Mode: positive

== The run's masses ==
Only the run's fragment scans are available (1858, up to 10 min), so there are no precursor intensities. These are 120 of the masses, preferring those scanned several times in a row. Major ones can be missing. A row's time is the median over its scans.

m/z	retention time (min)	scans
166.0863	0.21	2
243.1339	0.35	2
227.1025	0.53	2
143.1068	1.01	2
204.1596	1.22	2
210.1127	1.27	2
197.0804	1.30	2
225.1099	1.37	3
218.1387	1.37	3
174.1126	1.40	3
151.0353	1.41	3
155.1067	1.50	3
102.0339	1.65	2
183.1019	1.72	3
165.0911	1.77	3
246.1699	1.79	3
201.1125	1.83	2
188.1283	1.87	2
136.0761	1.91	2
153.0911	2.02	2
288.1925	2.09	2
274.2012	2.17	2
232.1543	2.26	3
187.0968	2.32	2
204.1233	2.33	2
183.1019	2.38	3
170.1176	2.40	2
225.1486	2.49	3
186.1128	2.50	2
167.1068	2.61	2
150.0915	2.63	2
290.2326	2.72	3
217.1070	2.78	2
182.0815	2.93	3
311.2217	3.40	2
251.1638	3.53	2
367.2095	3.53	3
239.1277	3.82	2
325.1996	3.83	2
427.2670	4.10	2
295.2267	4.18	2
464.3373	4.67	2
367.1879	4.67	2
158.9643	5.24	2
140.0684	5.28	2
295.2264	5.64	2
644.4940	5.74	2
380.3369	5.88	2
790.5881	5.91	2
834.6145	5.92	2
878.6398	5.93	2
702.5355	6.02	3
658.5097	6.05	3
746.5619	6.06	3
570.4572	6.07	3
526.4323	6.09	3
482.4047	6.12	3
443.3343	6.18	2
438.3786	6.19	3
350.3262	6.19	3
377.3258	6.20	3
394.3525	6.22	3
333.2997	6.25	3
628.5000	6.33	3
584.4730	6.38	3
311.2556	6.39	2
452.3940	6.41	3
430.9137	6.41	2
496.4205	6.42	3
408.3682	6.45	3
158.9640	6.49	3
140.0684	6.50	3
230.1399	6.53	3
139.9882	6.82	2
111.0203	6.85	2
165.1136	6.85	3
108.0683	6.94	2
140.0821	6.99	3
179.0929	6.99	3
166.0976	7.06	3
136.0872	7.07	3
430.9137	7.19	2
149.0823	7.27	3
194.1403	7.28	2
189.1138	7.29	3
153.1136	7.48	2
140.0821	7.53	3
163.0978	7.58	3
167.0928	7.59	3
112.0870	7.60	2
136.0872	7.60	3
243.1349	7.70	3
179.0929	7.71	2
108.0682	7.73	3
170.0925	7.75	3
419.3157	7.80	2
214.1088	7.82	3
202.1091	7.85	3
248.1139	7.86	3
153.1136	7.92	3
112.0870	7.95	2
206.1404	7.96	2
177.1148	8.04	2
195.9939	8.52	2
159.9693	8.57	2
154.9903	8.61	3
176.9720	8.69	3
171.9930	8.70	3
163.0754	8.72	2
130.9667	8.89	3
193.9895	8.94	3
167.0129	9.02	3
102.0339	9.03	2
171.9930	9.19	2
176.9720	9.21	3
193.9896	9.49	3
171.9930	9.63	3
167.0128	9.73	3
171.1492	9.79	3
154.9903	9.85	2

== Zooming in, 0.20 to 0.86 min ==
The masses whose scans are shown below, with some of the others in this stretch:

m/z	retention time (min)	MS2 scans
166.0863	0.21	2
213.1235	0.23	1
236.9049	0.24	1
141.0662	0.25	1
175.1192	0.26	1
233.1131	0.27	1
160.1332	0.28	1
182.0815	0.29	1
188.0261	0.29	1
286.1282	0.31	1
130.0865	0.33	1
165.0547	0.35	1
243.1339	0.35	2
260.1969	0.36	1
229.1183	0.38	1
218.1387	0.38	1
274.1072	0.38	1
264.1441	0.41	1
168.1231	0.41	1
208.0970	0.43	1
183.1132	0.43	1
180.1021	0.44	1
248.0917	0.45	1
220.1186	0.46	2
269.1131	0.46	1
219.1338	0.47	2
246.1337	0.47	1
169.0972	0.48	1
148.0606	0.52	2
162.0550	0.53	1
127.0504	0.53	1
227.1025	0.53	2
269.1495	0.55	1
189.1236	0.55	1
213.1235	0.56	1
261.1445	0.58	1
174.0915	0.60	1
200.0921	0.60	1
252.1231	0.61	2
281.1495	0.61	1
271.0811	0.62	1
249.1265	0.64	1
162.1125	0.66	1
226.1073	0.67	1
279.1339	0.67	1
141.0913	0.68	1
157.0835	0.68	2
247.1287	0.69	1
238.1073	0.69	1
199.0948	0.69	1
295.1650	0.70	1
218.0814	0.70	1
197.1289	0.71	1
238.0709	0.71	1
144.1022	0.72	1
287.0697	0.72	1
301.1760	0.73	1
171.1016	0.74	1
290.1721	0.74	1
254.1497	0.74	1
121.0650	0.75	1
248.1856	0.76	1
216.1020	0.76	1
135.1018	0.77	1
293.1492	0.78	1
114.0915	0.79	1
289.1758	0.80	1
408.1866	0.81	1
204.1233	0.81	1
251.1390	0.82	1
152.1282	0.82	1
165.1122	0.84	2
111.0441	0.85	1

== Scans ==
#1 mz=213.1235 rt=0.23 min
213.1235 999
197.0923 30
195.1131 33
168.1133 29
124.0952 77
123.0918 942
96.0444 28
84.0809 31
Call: Ion formula C10H17N2O3+; adduct and structure open. Estimated probability 0.96.
Assigned peaks:
- m/z 213.1235 C10H17N2O3+ (precursor)
- m/z 123.0918 C7H11N2+ loss of C3H6O3

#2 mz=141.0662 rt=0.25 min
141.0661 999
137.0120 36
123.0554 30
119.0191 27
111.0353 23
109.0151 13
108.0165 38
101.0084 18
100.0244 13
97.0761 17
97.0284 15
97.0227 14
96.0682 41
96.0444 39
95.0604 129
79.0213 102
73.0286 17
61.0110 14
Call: Ion formula C6H9N2O2+; adduct and structure open. Estimated probability 0.98.
Assigned peaks:
- m/z 141.0661 C6H9N2O2+ (precursor)
- m/z 123.0554 C6H7N2O+ loss of H2O
- m/z 109.0151 C5H3NO2+•
- m/z 97.0761 C5H9N2+ loss of CO2
- m/z 97.0284 C5H5O2+ loss of CH4N2
- m/z 96.0444 C5H6NO+ loss of CH3NO
- m/z 95.0604 C5H7N2+ loss of CH2O2
- m/z 73.0286 C3H5O2+ loss of C3H4N2

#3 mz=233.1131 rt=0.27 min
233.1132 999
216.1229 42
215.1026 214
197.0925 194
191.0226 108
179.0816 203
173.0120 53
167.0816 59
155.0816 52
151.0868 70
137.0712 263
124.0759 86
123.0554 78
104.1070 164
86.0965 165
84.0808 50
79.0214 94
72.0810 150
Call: C9H17N2O5+; most likely C9H16N2O5 as [M+H]+. No structure assigned. Estimated probability 0.74.
Assigned peaks:
- m/z 233.1132 C9H17N2O5+ (precursor)
- m/z 215.1026 C9H15N2O4+ loss of H2O
- m/z 197.0925 C9H13N2O3+ loss of 2 H2O
- m/z 179.0816 C9H11N2O2+ loss of 3 H2O
- m/z 167.0816 C8H11N2O2+
- m/z 155.0816 C7H11N2O2+ loss of C2H6O3
- m/z 151.0868 C8H11N2O+
- m/z 137.0712 C7H9N2O+
- m/z 124.0759 C7H10NO+
- m/z 123.0554 C6H7N2O+
- m/z 104.1070 C5H14NO+
- m/z 86.0965 C5H12N+
- m/z 84.0808 C5H10N+
- m/z 72.0810 C4H10N+

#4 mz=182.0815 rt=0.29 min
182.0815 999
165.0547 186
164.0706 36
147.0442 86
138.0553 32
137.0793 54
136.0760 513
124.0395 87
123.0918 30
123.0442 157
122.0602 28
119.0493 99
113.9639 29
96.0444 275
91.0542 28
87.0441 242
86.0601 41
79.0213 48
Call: [M+H]+ of C9H11NO3; best candidate, uncertain: Tyrosine, NC(Cc1ccc(O)cc1)C(=O)O. Estimated probability 0.67.
Assigned peaks:
- m/z 182.0815 C9H12NO3+ (precursor)
- m/z 165.0547 C9H9O3+ loss of NH3
- m/z 164.0706 C9H10NO2+ loss of H2O
- m/z 147.0442 C9H7O2+ loss of H2O + NH3
- m/z 138.0553 C7H8NO2+ loss of C2H4O
- m/z 136.0760 C8H10NO+ loss of CH2O2
- m/z 124.0395 C6H6NO2+ loss of C3H6O
- m/z 123.0442 C7H7O2+ loss of C2H5NO
- m/z 122.0602 C7H8NO+ loss of C2H4O2
- m/z 119.0493 C8H7O+ loss of CH5NO2
- m/z 96.0444 C5H6NO+ loss of C4H6O2
- m/z 91.0542 C7H7+ loss of C2H5NO3
- m/z 87.0441 C4H7O2+ loss of C5H5NO
- m/z 86.0601 C4H8NO+ loss of C5H4O2
Candidates for C9H11NO3 [M+H]+, with the chance of each:
- Tyrosine, NC(Cc1ccc(O)cc1)C(=O)O 67%
- other 33%

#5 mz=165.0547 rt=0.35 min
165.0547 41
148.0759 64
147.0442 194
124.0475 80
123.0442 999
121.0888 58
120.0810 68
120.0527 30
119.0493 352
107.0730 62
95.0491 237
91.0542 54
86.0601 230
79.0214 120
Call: Elutes with scan 4, and together they fit one molecule, C9H11NO3, as [M+H]+ there and [M+H-NH3]+ here. That would make the ion C9H9O3+.
Assigned peaks:
- m/z 165.0547 C9H9O3+ (precursor)
- m/z 147.0442 C9H7O2+ loss of H2O
- m/z 123.0442 C7H7O2+ loss of C2H2O
- m/z 119.0493 C8H7O+ loss of CH2O2
- m/z 95.0491 C6H7O+ loss of C3H2O2
- m/z 91.0542 C7H7+ loss of C2H2O3

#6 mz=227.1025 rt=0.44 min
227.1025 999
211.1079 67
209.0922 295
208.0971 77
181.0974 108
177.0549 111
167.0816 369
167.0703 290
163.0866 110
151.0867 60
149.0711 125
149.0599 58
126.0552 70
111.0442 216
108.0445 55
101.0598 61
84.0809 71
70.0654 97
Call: Ion formula C10H15N2O4+; adduct and structure open. Estimated probability 1.00.
Assigned peaks:
- m/z 227.1025 C10H15N2O4+ (precursor)
- m/z 209.0922 C10H13N2O3+ loss of H2O
- m/z 181.0974 C9H13N2O2+ loss of CH2O2
- m/z 167.0816 C8H11N2O2+ loss of C2H4O2
- m/z 167.0703 C9H11O3+ loss of CH4N2O
- m/z 163.0866 C9H11N2O+ loss of CH2O2 + H2O
- m/z 151.0867 C8H11N2O+ loss of C2H4O3
- m/z 149.0711 C8H9N2O+ loss of C2H6O3
- m/z 149.0599 C9H9O2+ loss of CH6N2O2
- m/z 126.0552 C6H8NO2+
- m/z 111.0442 C6H7O2+
- m/z 108.0445 C6H6NO+
- m/z 101.0598 C5H9O2+
- m/z 84.0809 C5H10N+
- m/z 70.0654 C4H8N+

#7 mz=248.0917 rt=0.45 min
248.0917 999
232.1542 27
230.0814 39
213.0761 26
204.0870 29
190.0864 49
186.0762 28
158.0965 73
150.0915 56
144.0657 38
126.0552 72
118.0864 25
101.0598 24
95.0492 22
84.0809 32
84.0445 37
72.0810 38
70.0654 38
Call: Ion formula probably C13H14NO4+. Estimated probability 0.75.
Assigned peaks:
- m/z 248.0917 C13H14NO4+ (precursor)
- m/z 230.0814 C13H12NO3+ loss of H2O
- m/z 190.0864 C11H12NO2+ loss of C2H2O2
- m/z 158.0965 C11H12N+ loss of C2H2O4
- m/z 150.0915 C9H12NO+ loss of C4H2O3
- m/z 144.0657 C6H10NO3+
- m/z 126.0552 C6H8NO2+
- m/z 101.0598 C5H9O2+
- m/z 95.0492 C6H7O+
- m/z 84.0809 C5H10N+
- m/z 84.0445 C4H6NO+
- m/z 70.0654 C4H8N+

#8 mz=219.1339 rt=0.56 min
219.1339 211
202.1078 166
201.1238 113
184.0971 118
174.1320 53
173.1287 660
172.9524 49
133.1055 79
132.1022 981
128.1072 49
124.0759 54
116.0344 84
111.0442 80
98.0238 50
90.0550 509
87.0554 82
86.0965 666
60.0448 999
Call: Formula C9H18N2O4, ion [M+H]+. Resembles Serylleucine (CC(C)CC(NC(=O)C(N)CO)C(=O)O) but not peak for peak; possibly an isomer.
Assigned peaks:
- m/z 219.1339 C9H19N2O4+ (precursor)
- m/z 202.1078 C9H16NO4+ loss of NH3
- m/z 201.1238 C9H17N2O3+ loss of H2O
- m/z 184.0971 C9H14NO3+ loss of H2O + NH3
- m/z 173.1287 C8H17N2O2+ loss of CH2O2
- m/z 132.1022 C6H14NO2+ loss of C3H5NO2
- m/z 128.1072 C7H14NO+ loss of C2H5NO3
- m/z 90.0550 C3H8NO2+
- m/z 87.0554 C3H7N2O+
- m/z 86.0965 C5H12N+
- m/z 60.0448 C2H6NO+

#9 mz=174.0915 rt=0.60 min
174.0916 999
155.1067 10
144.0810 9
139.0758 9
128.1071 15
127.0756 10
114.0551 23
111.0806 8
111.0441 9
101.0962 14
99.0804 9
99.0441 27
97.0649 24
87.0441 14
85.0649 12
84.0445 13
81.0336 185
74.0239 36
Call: Ion formula C11H12NO+; adduct and structure open. Estimated probability 0.91.
Assigned peaks:
- m/z 174.0916 C11H12NO+ (precursor)
- m/z 144.0810 C10H10N+ loss of CH2O
- m/z 97.0649 C6H9O+ loss of C5H3N
- m/z 85.0649 C5H9O+ loss of C6H3N
- m/z 84.0445 C4H6NO+ loss of C7H6
- m/z 81.0336 C5H5O+ loss of C6H7N

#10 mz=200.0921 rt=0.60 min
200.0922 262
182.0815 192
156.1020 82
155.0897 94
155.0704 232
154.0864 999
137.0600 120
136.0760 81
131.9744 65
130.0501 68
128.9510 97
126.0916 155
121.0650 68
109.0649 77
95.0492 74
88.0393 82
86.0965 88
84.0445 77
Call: Ion formula C9H14NO4+; adduct and structure open. Estimated probability 0.99.
Assigned peaks:
- m/z 200.0922 C9H14NO4+ (precursor)
- m/z 182.0815 C9H12NO3+ loss of H2O
- m/z 156.1020 C8H14NO2+ loss of CO2
- m/z 155.0704 C8H11O3+ loss of CH3NO
- m/z 154.0864 C8H12NO2+ loss of CH2O2
- m/z 137.0600 C8H9O2+ loss of CH5NO2
- m/z 136.0760 C8H10NO+ loss of CH2O2 + H2O
- m/z 130.0501 C5H8NO3+ loss of C4H6O
- m/z 126.0916 C7H12NO+ loss of C2H2O3
- m/z 121.0650 C8H9O+ loss of CH5NO3
- m/z 109.0649 C7H9O+ loss of C2H5NO3
- m/z 95.0492 C6H7O+
- m/z 88.0393 C3H6NO2+
- m/z 86.0965 C5H12N+
- m/z 84.0445 C4H6NO+

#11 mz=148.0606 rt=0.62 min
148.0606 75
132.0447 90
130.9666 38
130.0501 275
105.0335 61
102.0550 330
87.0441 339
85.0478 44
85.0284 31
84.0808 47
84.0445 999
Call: Tentative: glutamic acid (C5H9NO4, [M+H]+), NC(CCC(=O)O)C(=O)O, or a close isomer.
Assigned peaks:
- m/z 148.0606 C5H10NO4+ (precursor)
- m/z 130.0501 C5H8NO3+ loss of H2O
- m/z 102.0550 C4H8NO2+ loss of CH2O2
- m/z 85.0284 C4H5O2+ loss of CH5NO2
- m/z 84.0445 C4H6NO+ loss of CH2O2 + H2O

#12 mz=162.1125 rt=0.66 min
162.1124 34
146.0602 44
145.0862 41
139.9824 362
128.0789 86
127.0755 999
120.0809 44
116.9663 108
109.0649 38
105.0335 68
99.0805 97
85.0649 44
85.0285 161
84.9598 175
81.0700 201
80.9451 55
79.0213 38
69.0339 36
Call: C7H16NO3+; most likely C7H12O3 as [M+NH4]+. No structure assigned. Estimated probability 0.92.
Assigned peaks:
- m/z 162.1124 C7H16NO3+ (precursor)
- m/z 145.0862 C7H13O3+ loss of NH3
- m/z 127.0755 C7H11O2+ loss of H2O + NH3
- m/z 99.0805 C6H11O+ loss of CH5NO2
- m/z 85.0649 C5H9O+ loss of C2H7NO2
- m/z 85.0285 C4H5O2+
- m/z 81.0700 C6H9+

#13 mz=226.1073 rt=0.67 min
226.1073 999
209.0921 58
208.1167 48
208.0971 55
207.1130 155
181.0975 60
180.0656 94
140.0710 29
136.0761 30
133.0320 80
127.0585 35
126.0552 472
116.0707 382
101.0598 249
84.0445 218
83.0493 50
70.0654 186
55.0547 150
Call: Ion formula C11H16NO4+; adduct and structure open. Estimated probability 0.98.
Assigned peaks:
- m/z 226.1073 C11H16NO4+ (precursor)
- m/z 208.0971 C11H14NO3+ loss of H2O
- m/z 180.0656 C9H10NO3+ loss of C2H6O
- m/z 140.0710 C7H10NO2+ loss of C4H6O2
- m/z 136.0761 C8H10NO+ loss of C3H6O3
- m/z 126.0552 C6H8NO2+
- m/z 116.0707 C5H10NO2+
- m/z 101.0598 C5H9O2+
- m/z 84.0445 C4H6NO+
- m/z 83.0493 C5H7O+
- m/z 70.0654 C4H8N+
- m/z 55.0547 C4H7+

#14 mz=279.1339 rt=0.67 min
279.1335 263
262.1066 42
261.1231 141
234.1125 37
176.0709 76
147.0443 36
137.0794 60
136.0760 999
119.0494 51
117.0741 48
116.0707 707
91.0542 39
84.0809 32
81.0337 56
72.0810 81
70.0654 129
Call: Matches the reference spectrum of tyrosyl-proline. Formula C14H18N2O4, ion [M+H]+, structure NC(Cc1ccc(O)cc1)C(=O)N1CCCC1C(=O)O.
Assigned peaks:
- m/z 279.1335 C14H19N2O4+ (precursor)
- m/z 262.1066 C14H16NO4+ loss of NH3
- m/z 234.1125 C13H16NO3+ loss of CH3NO
- m/z 147.0443 C9H7O2+
- m/z 136.0760 C8H10NO+ tyrosine immonium
- m/z 119.0494 C8H7O+
- m/z 116.0707 C5H10NO2+ (*N1CCCC1C(=O)O)
- m/z 91.0542 C7H7+ benzyl/tropylium
- m/z 84.0809 C5H10N+
- m/z 72.0810 C4H10N+
- m/z 70.0654 C4H8N+ pyrrolinium (proline/pyrrolidine immonium)

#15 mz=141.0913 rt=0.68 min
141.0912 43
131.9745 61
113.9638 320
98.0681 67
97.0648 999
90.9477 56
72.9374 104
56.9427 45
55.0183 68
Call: Ion formula C8H13O2+; adduct and structure open. Estimated probability 1.00.
Assigned peaks:
- m/z 141.0912 C8H13O2+ (precursor)
- m/z 97.0648 C6H9O+ loss of C2H4O
- m/z 55.0183 C3H3O+ loss of C5H10O
Candidates for C8H12O2 [M+H]+, with the chance of each:
- ethenyl hex-2-enoate, C=COC(=O)C=CCCC 23%
- 6-ethenoxyhex-1-en-3-one, C=COCCCC(=O)C=C 7%
- CCCC=CC(=O)CC=O (in silico) 5%
- 5-oxooct-6-enal, CC=CC(=O)CCCC=O 4%
- ethenyl 4-methylpent-2-enoate, C=COC(=O)C=CC(C)C 4%
- other 57%

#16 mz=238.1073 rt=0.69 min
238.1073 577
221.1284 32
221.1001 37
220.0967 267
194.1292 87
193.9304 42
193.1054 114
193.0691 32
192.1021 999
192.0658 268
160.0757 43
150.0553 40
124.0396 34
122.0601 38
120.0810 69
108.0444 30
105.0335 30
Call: C12H16NO4+; most likely C12H15NO4 as [M+H]+. No structure assigned. Estimated probability 0.94.
Assigned peaks:
- m/z 238.1073 C12H16NO4+ (precursor)
- m/z 220.0967 C12H14NO3+ loss of H2O
- m/z 192.1021 C11H14NO2+ loss of CH2O2
- m/z 192.0658 C10H10NO3+ loss of C2H6O
- m/z 160.0757 C10H10NO+ loss of C2H6O3
- m/z 150.0553 C8H8NO2+ loss of C4H8O2
- m/z 120.0810 C8H10N+

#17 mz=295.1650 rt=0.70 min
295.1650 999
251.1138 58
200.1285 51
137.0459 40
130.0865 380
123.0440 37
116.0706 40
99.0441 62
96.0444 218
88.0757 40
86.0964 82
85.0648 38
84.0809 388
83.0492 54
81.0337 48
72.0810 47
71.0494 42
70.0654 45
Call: Ion formula C15H23N2O4+; adduct and structure open. Estimated probability 0.92. Class: Carboxylic acids and derivatives.
Assigned peaks:
- m/z 295.1650 C15H23N2O4+ (precursor)
- m/z 200.1285 C10H18NO3+ loss of C5H5NO
- m/z 130.0865 C6H12NO2+
- m/z 123.0440 C7H7O2+
- m/z 116.0706 C5H10NO2+
- m/z 99.0441 C5H7O2+
- m/z 96.0444 C5H6NO+
- m/z 88.0757 C4H10NO+
- m/z 86.0964 C5H12N+
- m/z 85.0648 C5H9O+
- m/z 84.0809 C5H10N+
- m/z 83.0492 C5H7O+
- m/z 81.0337 C5H5O+
- m/z 72.0810 C4H10N+
- m/z 71.0494 C4H7O+
- m/z 70.0654 C4H8N+

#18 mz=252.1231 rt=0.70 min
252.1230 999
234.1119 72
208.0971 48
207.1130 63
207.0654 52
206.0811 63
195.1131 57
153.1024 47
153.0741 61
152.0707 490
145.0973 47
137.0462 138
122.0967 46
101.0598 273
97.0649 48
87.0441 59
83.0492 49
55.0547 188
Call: Ion formula C13H18NO4+; adduct and structure open. Estimated probability 0.99.
Assigned peaks:
- m/z 252.1230 C13H18NO4+ (precursor)
- m/z 234.1119 C13H16NO3+ loss of H2O
- m/z 208.0971 C11H14NO3+ loss of C2H4O
- m/z 207.0654 C11H11O4+ loss of C2H7N
- m/z 206.0811 C11H12NO3+ loss of C2H6O
- m/z 152.0707 C8H10NO2+
- m/z 122.0967 C8H12N+
- m/z 101.0598 C5H9O2+
- m/z 97.0649 C6H9O+
- m/z 87.0441 C4H7O2+
- m/z 83.0492 C5H7O+
- m/z 55.0547 C4H7+

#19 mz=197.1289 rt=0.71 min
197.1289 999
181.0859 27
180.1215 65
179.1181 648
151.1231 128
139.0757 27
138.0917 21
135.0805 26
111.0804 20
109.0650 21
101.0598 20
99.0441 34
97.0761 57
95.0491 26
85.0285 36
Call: Ion formula probably C10H17N2O2+. Estimated probability 0.83.
Assigned peaks:
- m/z 197.1289 C10H17N2O2+ (precursor)
- m/z 179.1181 C10H15N2O+ loss of H2O
- m/z 151.1231 C9H15N2+ loss of CH2O2
- m/z 139.0757 C8H11O2+ loss of C2H6N2
- m/z 135.0805 C9H11O+ loss of CH6N2O
- m/z 99.0441 C5H7O2+ loss of C5H10N2
- m/z 97.0761 C5H9N2+
- m/z 95.0491 C6H7O+
- m/z 85.0285 C4H5O2+

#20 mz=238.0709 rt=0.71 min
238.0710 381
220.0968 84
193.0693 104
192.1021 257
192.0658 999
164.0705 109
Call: C11H12NO5+; most likely C11H11NO5 as [M+H]+. No structure assigned. Estimated probability 0.96.
Assigned peaks:
- m/z 238.0710 C11H12NO5+ (precursor)
- m/z 192.0658 C10H10NO3+ loss of CH2O2
- m/z 164.0705 C9H10NO2+ loss of C2H2O3

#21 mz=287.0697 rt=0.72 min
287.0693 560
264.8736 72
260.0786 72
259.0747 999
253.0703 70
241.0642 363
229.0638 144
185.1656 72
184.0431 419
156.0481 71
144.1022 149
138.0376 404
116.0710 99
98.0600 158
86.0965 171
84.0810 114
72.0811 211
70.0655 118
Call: C11H15N2O5S+; most likely C11H14N2O5S as [M+H]+. No structure assigned. Estimated probability 0.74.
Assigned peaks:
- m/z 287.0693 C11H15N2O5S+ (precursor)
- m/z 259.0747 C10H15N2O4S+ loss of CO
- m/z 241.0642 C10H13N2O3S+ loss of CH2O2
- m/z 229.0638 C9H13N2O3S+ loss of C2H2O2
- m/z 184.0431 C8H10NO2S+
- m/z 156.0481 C7H10NOS+
- m/z 138.0376 C7H8NS+
- m/z 116.0710 C5H10NO2+
- m/z 98.0600 C5H8NO+
- m/z 86.0965 C5H12N+
- m/z 84.0810 C5H10N+
- m/z 72.0811 C4H10N+
- m/z 70.0655 C4H8N+

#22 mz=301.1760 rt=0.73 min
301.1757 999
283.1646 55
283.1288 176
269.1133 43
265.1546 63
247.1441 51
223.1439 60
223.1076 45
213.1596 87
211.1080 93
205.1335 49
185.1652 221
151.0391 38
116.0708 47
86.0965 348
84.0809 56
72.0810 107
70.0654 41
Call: Ion formula C14H25N2O5+; adduct and structure open. Estimated probability 0.98.
Assigned peaks:
- m/z 301.1757 C14H25N2O5+ (precursor)
- m/z 283.1646 C14H23N2O4+ loss of H2O
- m/z 265.1546 C14H21N2O3+ loss of 2 H2O
- m/z 247.1441 C14H19N2O2+ loss of 3 H2O
- m/z 223.1439 C12H19N2O2+ loss of C2H6O3
- m/z 223.1076 C11H15N2O3+
- m/z 213.1596 C11H21N2O2+ loss of C3H4O3
- m/z 211.1080 C10H15N2O3+ loss of C4H10O2
- m/z 205.1335 C12H17N2O+
- m/z 185.1652 C10H21N2O+
- m/z 151.0391 C8H7O3+
- m/z 116.0708 C5H10NO2+
- m/z 86.0965 C5H12N+
- m/z 84.0809 C5H10N+
- m/z 72.0810 C4H10N+
- m/z 70.0654 C4H8N+

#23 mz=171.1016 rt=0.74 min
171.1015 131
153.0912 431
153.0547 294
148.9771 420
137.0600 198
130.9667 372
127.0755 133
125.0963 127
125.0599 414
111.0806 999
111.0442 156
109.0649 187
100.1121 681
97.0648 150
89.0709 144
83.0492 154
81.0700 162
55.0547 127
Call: C9H15O3+; most likely C9H14O3 as [M+H]+. No structure assigned. Estimated probability 0.92.
Assigned peaks:
- m/z 171.1015 C9H15O3+ (precursor)
- m/z 153.0912 C9H13O2+ loss of H2O
- m/z 137.0600 C8H9O2+
- m/z 127.0755 C7H11O2+ loss of C2H4O
- m/z 125.0963 C8H13O+ loss of CH2O2
- m/z 125.0599 C7H9O2+ loss of C2H6O
- m/z 111.0806 C7H11O+ loss of C2H4O2
- m/z 111.0442 C6H7O2+ loss of C3H8O
- m/z 109.0649 C7H9O+ loss of C2H6O2
- m/z 97.0648 C6H9O+ loss of C3H6O2
- m/z 83.0492 C5H7O+ loss of C4H8O2
- m/z 81.0700 C6H9+ loss of C3H6O3
- m/z 55.0547 C4H7+

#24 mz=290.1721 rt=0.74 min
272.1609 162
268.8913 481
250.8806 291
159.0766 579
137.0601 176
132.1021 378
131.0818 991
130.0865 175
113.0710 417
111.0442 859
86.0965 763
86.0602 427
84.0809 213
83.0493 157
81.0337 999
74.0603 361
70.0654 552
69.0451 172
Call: C12H24N3O5+; most likely C12H23N3O5 as [M+H]+. No structure assigned. Estimated probability 0.94.
Assigned peaks:
- m/z 272.1609 C12H22N3O4+ loss of H2O
- m/z 159.0766 C6H11N2O3+
- m/z 137.0601 C8H9O2+
- m/z 132.1021 C6H14NO2+
- m/z 131.0818 C5H11N2O2+
- m/z 130.0865 C6H12NO2+
- m/z 113.0710 C5H9N2O+
- m/z 111.0442 C6H7O2+
- m/z 86.0965 C5H12N+
- m/z 86.0602 C4H8NO+
- m/z 84.0809 C5H10N+
- m/z 83.0493 C5H7O+
- m/z 81.0337 C5H5O+
- m/z 74.0603 C3H8NO+
- m/z 70.0654 C4H8N+
- m/z 69.0451 C3H5N2+

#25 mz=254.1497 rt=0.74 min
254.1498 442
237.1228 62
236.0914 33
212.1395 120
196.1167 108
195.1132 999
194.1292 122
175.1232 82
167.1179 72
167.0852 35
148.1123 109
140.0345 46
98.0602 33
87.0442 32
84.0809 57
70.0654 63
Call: C12H20N3O3+; most likely C12H19N3O3 as [M+H]+. No structure assigned. Estimated probability 0.93. Class: Carboxylic acids and derivatives.
Assigned peaks:
- m/z 254.1498 C12H20N3O3+ (precursor)
- m/z 237.1228 C12H17N2O3+ loss of NH3
- m/z 212.1395 C10H18N3O2+ loss of C2H2O
- m/z 195.1132 C10H15N2O2+ loss of C2H5NO
- m/z 194.1292 C10H16N3O+ loss of C2H4O2
- m/z 175.1232 C11H15N2+ loss of CH5NO3
- m/z 167.1179 C9H15N2O+ loss of C3H5NO2
- m/z 148.1123 C10H14N+
- m/z 140.0345 C6H6NO3+
- m/z 84.0809 C5H10N+
- m/z 70.0654 C4H8N+
Candidates for C12H19N3O3 [M+H]+, with the chance of each:
- CC(=O)NCCCC1NC(=O)C2CCCN2C1=O (in silico) 22%
- other 78%

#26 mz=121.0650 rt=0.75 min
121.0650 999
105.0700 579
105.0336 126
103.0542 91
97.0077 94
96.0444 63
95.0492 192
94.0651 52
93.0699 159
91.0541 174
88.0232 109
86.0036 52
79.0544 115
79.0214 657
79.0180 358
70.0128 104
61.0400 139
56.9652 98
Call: Ion formula C8H9O+; adduct and structure open.

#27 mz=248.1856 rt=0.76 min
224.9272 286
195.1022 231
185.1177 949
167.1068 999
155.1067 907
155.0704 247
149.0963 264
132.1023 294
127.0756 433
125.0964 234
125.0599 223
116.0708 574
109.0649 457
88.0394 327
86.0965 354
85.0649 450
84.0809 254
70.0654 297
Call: Ion formula C12H26NO4+; adduct and structure open. Estimated probability 0.94.
Assigned peaks:
- m/z 185.1177 C10H17O3+
- m/z 167.1068 C10H15O2+
- m/z 155.1067 C9H15O2+
- m/z 149.0963 C10H13O+
- m/z 127.0756 C7H11O2+
- m/z 125.0964 C8H13O+
- m/z 125.0599 C7H9O2+
- m/z 109.0649 C7H9O+
- m/z 85.0649 C5H9O+

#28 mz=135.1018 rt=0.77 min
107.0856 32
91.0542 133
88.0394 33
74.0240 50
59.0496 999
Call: C6H15O3+; most likely C6H14O3 as [M+H]+. No structure assigned. Estimated probability 0.95. Class: Organooxygen compounds.
Assigned peaks:
- m/z 59.0496 C3H7O+ loss of C3H8O2

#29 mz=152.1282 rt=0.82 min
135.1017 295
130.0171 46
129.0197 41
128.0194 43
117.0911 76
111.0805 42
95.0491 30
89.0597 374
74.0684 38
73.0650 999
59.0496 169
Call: Comes out with scan 28, and together they fit one molecule, C6H14O3, as [M+H]+ there and [M+NH4]+ here. [M+NH4]+ of C6H14O3; best candidate, uncertain: 2-(2-Ethoxyethoxy)ethanol, CCOCCOCCO. Estimated probability 0.70.
Assigned peaks:
- m/z 135.1017 C6H15O3+ loss of NH3
- m/z 117.0911 C6H13O2+ loss of H2O + NH3
- m/z 89.0597 C4H9O2+
- m/z 73.0650 C4H9O+
- m/z 59.0496 C3H7O+
Candidates for C6H14O3 [M+NH4]+, with the chance of each:
- 2-(2-Ethoxyethoxy)ethanol, CCOCCOCCO 70%
- other 30%

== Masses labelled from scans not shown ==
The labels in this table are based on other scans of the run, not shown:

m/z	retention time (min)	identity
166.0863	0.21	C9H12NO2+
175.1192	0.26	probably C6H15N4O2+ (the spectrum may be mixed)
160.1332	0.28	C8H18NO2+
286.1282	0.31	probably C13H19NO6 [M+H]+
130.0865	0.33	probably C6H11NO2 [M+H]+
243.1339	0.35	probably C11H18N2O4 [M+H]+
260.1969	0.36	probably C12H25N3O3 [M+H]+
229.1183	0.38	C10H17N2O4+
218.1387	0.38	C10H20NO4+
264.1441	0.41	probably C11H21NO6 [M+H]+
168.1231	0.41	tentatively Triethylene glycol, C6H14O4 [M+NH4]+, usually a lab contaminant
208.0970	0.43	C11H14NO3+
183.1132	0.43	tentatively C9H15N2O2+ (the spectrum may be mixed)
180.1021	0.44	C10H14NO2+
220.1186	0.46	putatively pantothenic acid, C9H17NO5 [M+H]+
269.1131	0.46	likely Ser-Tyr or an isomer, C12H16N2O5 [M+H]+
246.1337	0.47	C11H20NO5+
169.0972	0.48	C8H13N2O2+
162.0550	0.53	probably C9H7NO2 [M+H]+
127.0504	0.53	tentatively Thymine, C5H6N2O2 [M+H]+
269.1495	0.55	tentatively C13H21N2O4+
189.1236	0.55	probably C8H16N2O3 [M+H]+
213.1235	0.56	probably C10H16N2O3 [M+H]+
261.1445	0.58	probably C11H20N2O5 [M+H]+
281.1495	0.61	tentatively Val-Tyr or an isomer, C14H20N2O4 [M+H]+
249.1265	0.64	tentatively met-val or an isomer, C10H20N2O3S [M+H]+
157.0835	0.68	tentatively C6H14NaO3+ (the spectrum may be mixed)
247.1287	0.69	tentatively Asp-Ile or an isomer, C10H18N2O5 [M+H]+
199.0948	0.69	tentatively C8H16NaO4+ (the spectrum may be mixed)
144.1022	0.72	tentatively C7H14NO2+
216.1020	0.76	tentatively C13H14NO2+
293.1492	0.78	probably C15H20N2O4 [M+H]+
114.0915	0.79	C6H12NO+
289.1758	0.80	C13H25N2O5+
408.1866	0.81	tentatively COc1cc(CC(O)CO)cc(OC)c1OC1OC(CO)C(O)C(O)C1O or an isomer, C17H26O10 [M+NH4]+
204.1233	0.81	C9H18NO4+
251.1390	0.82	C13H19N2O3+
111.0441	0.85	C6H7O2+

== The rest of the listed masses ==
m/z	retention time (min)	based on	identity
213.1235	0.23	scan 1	C10H17N2O3+
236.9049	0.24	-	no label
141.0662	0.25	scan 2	C6H9N2O2+
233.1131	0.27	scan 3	probably C9H16N2O5 [M+H]+
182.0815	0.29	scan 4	tentatively Tyrosine, C9H11NO3 [M+H]+
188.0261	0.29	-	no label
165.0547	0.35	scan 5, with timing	probably [M+H-NH3]+ of the molecule that gives 182.0815 (tentatively Tyrosine)
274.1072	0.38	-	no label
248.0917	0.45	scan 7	tentatively C13H14NO4+
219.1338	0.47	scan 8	tentatively Serylleucine or an isomer, C9H18N2O4 [M+H]+
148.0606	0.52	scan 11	tentatively glutamic acid or an isomer, C5H9NO4 [M+H]+
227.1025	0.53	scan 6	C10H15N2O4+
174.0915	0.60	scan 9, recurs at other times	C11H12NO+ (perhaps background, or a peak's tail)
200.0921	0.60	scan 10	C9H14NO4+
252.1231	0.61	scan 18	C13H18NO4+
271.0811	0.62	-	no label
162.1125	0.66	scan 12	probably C7H12O3 [M+NH4]+
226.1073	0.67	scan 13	C11H16NO4+
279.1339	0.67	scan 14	putatively tyrosyl-proline, C14H18N2O4 [M+H]+
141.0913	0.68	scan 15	C8H13O2+
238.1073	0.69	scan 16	probably C12H15NO4 [M+H]+
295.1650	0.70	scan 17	C15H23N2O4+
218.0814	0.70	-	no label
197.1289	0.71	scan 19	tentatively C10H17N2O2+
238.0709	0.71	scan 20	probably C11H11NO5 [M+H]+
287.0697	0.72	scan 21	probably C11H14N2O5S [M+H]+
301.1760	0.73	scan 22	C14H25N2O5+
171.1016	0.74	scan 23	probably C9H14O3 [M+H]+
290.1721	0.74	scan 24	probably C12H23N3O5 [M+H]+
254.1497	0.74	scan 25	probably C12H19N3O3 [M+H]+
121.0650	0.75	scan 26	probably C8H9O+
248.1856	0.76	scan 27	C12H26NO4+
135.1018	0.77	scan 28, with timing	probably [M+H]+ of the molecule that gives 152.1282 (tentatively 2-(2-Ethoxyethoxy)ethanol), usually a lab contaminant
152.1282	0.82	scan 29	tentatively 2-(2-Ethoxyethoxy)ethanol, C6H14O3 [M+NH4]+, usually a lab contaminant
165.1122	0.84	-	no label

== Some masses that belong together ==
- At 0.29 min, 2 masses probably come from one molecule, tentatively Tyrosine (C9H11NO3): 182.0815 [M+H]+ and 165.0547 [M+H-NH3]+.
- At 0.82 min, 2 masses probably come from one molecule, tentatively 2-(2-Ethoxyethoxy)ethanol (C6H14O3), usually a lab contaminant: 152.1282 [M+NH4]+ and 135.1018 [M+H]+.